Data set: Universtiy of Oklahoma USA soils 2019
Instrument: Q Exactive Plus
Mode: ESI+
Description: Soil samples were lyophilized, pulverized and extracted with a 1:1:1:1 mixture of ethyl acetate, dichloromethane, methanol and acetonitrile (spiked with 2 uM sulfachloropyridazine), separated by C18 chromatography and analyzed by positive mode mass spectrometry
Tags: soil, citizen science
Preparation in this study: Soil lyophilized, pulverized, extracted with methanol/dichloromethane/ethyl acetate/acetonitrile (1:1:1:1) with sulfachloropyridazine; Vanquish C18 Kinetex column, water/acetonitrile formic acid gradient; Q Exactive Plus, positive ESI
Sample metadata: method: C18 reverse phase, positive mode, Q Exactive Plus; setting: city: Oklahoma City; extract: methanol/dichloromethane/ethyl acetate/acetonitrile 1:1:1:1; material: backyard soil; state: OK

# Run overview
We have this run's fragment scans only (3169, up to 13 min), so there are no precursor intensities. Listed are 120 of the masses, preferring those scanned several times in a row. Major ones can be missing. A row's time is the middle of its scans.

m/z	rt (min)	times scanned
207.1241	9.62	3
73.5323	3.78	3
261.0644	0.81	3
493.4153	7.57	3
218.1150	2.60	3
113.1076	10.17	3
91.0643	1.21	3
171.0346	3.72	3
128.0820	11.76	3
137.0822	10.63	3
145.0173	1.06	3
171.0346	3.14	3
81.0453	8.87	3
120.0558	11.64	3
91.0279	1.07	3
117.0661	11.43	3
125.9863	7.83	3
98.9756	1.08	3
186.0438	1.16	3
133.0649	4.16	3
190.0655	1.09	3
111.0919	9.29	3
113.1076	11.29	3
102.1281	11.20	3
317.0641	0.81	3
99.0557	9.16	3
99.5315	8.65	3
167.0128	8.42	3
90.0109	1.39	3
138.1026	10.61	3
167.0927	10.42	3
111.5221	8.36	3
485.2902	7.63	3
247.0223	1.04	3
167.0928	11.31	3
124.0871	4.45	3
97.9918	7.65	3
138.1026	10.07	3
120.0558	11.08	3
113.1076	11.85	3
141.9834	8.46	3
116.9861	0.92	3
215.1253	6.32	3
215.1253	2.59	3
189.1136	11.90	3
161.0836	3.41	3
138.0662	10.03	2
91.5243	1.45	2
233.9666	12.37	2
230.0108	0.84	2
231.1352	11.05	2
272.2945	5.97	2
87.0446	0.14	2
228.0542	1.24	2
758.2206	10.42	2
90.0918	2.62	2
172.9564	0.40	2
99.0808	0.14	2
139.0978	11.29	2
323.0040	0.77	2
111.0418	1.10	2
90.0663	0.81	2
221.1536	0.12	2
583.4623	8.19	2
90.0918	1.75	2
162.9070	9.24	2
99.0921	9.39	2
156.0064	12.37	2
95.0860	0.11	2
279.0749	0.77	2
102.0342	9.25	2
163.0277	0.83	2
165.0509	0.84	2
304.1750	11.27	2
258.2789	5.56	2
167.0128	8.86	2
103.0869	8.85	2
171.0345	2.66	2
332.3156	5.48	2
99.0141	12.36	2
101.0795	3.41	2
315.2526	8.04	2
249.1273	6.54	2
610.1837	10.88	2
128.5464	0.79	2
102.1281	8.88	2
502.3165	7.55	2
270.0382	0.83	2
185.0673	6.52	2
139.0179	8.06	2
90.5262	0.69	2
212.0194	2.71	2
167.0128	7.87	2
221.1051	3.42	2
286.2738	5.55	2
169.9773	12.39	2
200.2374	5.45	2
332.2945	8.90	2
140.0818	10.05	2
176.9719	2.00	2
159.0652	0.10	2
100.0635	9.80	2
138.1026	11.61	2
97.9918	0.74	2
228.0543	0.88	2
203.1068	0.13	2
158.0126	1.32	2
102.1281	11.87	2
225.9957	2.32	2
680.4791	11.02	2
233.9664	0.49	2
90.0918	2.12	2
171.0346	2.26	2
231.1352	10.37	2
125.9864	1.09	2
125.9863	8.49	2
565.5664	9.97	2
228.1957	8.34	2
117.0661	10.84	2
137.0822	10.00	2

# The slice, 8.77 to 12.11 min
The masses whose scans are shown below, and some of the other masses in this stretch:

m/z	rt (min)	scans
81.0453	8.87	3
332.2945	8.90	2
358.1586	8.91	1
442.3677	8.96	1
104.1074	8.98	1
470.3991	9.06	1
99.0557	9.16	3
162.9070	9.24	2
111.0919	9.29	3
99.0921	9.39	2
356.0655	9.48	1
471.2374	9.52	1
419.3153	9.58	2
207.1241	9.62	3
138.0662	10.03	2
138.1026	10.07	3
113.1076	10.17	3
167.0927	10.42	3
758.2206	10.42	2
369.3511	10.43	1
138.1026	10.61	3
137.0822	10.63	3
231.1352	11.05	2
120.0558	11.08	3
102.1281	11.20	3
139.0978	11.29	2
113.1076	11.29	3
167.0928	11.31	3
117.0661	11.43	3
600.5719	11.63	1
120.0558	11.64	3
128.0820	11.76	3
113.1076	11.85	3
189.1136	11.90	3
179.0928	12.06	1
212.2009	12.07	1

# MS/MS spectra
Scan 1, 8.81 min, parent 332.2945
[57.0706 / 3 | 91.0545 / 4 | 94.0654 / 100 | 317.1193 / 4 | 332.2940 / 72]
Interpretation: Likely formula C22H37NO ([M+H]+, ion C22H38NO+). Class: Benzene and substituted derivatives.
Peaks: m/z 332.2940 precursor | m/z 94.0654 C6H8N+
Chance of each structure for C22H37NO [M+H]+: 0.48 N-phenylhexadecanamide, CCCCCCCCCCCCCCCC(=O)Nc1ccccc1 | 0.52 something else

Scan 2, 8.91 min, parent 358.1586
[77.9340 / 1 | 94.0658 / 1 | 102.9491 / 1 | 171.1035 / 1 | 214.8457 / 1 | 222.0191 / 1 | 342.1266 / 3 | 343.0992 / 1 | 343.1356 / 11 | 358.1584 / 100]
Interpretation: Low-mass fragments fit 94.0658 C6H8N+. Tentative formulas, best first: C19H24N3O2S+ 0.48; C20H25NO3P+ 0.10.

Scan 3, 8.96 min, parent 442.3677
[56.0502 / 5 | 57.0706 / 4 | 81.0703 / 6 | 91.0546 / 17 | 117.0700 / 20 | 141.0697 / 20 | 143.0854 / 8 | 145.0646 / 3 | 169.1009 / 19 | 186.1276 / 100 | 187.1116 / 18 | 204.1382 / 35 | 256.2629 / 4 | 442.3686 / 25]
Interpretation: Best ion formula, uncertain: C29H48NO2+.
Peaks: m/z 442.3686 precursor | m/z 256.2629 C16H34NO+ | m/z 204.1382 C13H18NO+ | m/z 187.1116 C13H15O+ | m/z 186.1276 C13H16N+ | m/z 169.1009 C13H13+ | m/z 143.0854 C11H11+ | m/z 141.0697 C11H9+ | m/z 117.0700 C9H9+ | m/z 91.0546 C7H7+ | m/z 81.0703 C6H9+ | m/z 56.0502 C3H6N+

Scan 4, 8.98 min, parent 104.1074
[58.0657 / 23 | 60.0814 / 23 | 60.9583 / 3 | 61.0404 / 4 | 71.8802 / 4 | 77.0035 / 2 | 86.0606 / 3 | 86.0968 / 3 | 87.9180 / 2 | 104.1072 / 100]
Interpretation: Best structure, with high confidence: Choline, C[N+](C)(C)CCO (C5H14NO, [M]+). Class: Organonitrogen compounds.
Peaks: m/z 104.1072 precursor | m/z 86.0968 C5H12N+ loss of H2O | m/z 60.0814 C3H10N+ protonated trimethylamine | m/z 58.0657 C3H8N+ dimethyliminium
Chance of each structure for C5H14NO [M]+: 0.93 Choline, C[N+](C)(C)CCO | 0.07 something else

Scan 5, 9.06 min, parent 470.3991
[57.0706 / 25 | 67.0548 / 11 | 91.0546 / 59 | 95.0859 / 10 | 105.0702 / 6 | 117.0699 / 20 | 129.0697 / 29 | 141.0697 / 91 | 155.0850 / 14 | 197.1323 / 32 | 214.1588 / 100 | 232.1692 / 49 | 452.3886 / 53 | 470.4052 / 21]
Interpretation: Composition C31H52NO2+; not identified further.
Peaks: m/z 470.4052 precursor | m/z 452.3886 C31H50NO+ loss of H2O | m/z 232.1692 C15H22NO+ | m/z 214.1588 C15H20N+ | m/z 197.1323 C15H17+ | m/z 155.0850 C12H11+ | m/z 141.0697 C11H9+ | m/z 129.0697 C10H9+ | m/z 117.0699 C9H9+ | m/z 105.0702 C8H9+ | m/z 95.0859 C7H11+ | m/z 91.0546 C7H7+ | m/z 67.0548 C5H7+ | m/z 57.0706 C4H9+

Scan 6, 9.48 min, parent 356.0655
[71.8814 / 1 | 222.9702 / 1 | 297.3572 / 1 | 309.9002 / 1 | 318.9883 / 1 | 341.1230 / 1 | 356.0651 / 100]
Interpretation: Reads as inorganic or metal-containing ion.

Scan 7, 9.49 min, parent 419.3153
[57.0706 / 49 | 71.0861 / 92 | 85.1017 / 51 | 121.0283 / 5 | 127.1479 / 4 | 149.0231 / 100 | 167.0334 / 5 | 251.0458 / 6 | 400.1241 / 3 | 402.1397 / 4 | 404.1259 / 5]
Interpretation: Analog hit: a known compound | CC(CC(=O)OCC=CCO)C1CCC2C3CCC4CC(O)CCC4(C)C3CCC12C | [M+H]+ | delta -14.0157 | -CH2. Likely C26H42O4, observed as [M+H]+. Probably one CH2 fewer (demethylated form or lower homolog); the site is not known. The formula is firmer than the structure.
Peaks: m/z 167.0334 C8H7O4+ | m/z 149.0231 C8H5O3+ | m/z 127.1479 C9H19+ | m/z 121.0283 C7H5O2+ | m/z 85.1017 C6H13+ | m/z 71.0861 C5H11+ | m/z 57.0706 C4H9+

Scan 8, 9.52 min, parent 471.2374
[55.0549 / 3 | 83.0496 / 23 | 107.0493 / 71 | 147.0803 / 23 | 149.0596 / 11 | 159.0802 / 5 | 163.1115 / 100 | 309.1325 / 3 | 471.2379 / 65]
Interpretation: Composition C27H35O7+; not identified further.
Peaks: m/z 471.2379 precursor | m/z 163.1115 C11H15O+ | m/z 159.0802 C11H11O+ | m/z 149.0596 C9H9O2+ | m/z 147.0803 C10H11O+ | m/z 107.0493 C7H7O+ | m/z 83.0496 C5H7O+

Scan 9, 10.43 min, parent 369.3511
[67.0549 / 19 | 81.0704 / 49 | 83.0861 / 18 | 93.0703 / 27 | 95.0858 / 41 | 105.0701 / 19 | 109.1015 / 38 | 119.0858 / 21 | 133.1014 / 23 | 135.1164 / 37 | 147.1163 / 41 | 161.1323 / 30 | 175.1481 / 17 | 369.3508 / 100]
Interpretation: Composition C27H45+; not identified further. Class: Steroids and steroid derivatives.
Peaks: m/z 369.3508 precursor | m/z 175.1481 C13H19+ | m/z 161.1323 C12H17+ | m/z 147.1163 C11H15+ | m/z 135.1164 C10H15+ | m/z 133.1014 C10H13+ | m/z 119.0858 C9H11+ | m/z 109.1015 C8H13+ | m/z 105.0701 C8H9+ | m/z 95.0858 C7H11+ | m/z 93.0703 C7H9+ | m/z 83.0861 C6H11+ | m/z 81.0704 C6H9+ | m/z 67.0549 C5H7+
Chance of each structure: 0.18 Cholestan-3-One, CC(C)CCCC(C)C1CCC2C3CCC4CC(=O)CCC4(C)C3CCC12C as [M+H-H2O]+ | 0.07 5-beta-cholestan-3-beta,6-beta-diol, CC(C)CCCC(C)C1CCC2C3CC(O)C4CC(O)CCC4(C)C3CCC12C as [M+H-2H2O]+ | 0.06 5beta-cholestane-3alpha,7alpha-diol, CC(C)CCCC(C)C1CCC2C3C(O)CC4CC(O)CCC4(C)C3CCC12C as [M+H-2H2O]+ | 0.06 5alpha-Hydroxycholesterol, CC(C)CCCC(C)C1CCC2C3CCC4(O)CC(O)CCC4(C)C3CCC12C as [M+H-2H2O]+ | 0.05 CC(C)CCCC(C)C1CCC2C3CCC4CC(O)CC(O)C4(C)C3CCC12C as [M+H-2H2O]+ | 0.58 something else

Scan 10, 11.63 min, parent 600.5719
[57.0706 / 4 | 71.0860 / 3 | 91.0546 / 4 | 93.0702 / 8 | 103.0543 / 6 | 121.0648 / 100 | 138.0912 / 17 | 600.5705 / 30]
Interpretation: Composition C40H74NO2+; not identified further.
Peaks: m/z 600.5705 precursor | m/z 138.0912 C8H12NO+ | m/z 121.0648 C8H9O+ | m/z 103.0543 C8H7+ | m/z 93.0702 C7H9+ | m/z 91.0546 C7H7+

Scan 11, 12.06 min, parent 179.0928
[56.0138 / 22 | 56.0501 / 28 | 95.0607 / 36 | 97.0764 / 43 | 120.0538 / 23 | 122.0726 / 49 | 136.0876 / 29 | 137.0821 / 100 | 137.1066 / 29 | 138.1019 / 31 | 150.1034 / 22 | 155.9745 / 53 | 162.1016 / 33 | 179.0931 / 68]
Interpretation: Likely formula C8H10N4O ([M+H]+, ion C8H11N4O+).
Peaks: m/z 179.0931 precursor | m/z 137.0821 C6H9N4+ loss of C2H2O | m/z 136.0876 C7H10N3+ loss of HNCO | m/z 97.0764 C5H9N2+ loss of C3H2N2O | m/z 95.0607 C5H7N2+ loss of C3H4N2O | m/z 56.0501 C3H6N+ | m/z 56.0138 C2H2NO+

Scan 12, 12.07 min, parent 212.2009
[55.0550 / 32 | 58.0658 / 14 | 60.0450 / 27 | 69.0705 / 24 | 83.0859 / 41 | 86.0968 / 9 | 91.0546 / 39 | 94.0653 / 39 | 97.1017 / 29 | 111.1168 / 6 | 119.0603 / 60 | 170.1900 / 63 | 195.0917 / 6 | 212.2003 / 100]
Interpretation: Composition C13H26NO+; not identified further.
Peaks: m/z 212.2003 precursor | m/z 170.1900 C11H24N+ loss of C2H2O | m/z 111.1168 C8H15+ | m/z 97.1017 C7H13+ | m/z 94.0653 C6H8N+ | m/z 91.0546 C7H7+ | m/z 86.0968 C5H12N+ | m/z 83.0859 C6H11+ | m/z 69.0705 C5H9+ | m/z 60.0450 C2H6NO+ | m/z 58.0658 C3H8N+ | m/z 55.0550 C4H7+
Chance of each structure for C13H25NO [M+H]+: 0.13 N-[(E)-undec-2-enyl]acetamide, CCCCCCCCC=CCNC(C)=O | 0.87 something else

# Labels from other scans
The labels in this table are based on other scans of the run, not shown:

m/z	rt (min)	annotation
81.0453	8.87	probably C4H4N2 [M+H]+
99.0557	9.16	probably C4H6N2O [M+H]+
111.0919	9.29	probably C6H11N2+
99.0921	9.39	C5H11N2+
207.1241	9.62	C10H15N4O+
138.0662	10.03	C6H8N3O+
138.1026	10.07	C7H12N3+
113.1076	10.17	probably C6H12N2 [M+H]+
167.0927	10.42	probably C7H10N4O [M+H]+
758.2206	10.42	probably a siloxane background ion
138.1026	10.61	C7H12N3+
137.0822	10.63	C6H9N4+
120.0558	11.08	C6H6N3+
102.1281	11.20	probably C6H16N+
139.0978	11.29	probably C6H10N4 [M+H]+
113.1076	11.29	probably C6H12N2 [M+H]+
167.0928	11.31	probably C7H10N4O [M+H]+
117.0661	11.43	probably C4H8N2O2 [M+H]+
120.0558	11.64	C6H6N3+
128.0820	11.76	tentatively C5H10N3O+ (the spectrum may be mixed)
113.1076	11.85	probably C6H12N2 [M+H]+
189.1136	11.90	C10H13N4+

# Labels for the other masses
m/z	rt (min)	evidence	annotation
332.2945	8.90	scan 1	probably C22H37NO [M+H]+
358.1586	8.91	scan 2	unknown
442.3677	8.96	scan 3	tentatively C29H48NO2+
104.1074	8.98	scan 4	Choline, C5H14NO [M]+
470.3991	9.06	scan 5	C31H52NO2+
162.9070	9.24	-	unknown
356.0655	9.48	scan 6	probably an inorganic or metal-containing ion
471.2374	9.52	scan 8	C27H35O7+
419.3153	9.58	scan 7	probably C26H42O4 [M+H]+
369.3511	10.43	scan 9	C27H45+
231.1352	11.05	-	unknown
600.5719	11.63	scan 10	C40H74NO2+
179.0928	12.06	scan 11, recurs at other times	probably C8H10N4O [M+H]+ (perhaps background, or a peak's tail)
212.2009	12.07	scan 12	C13H26NO+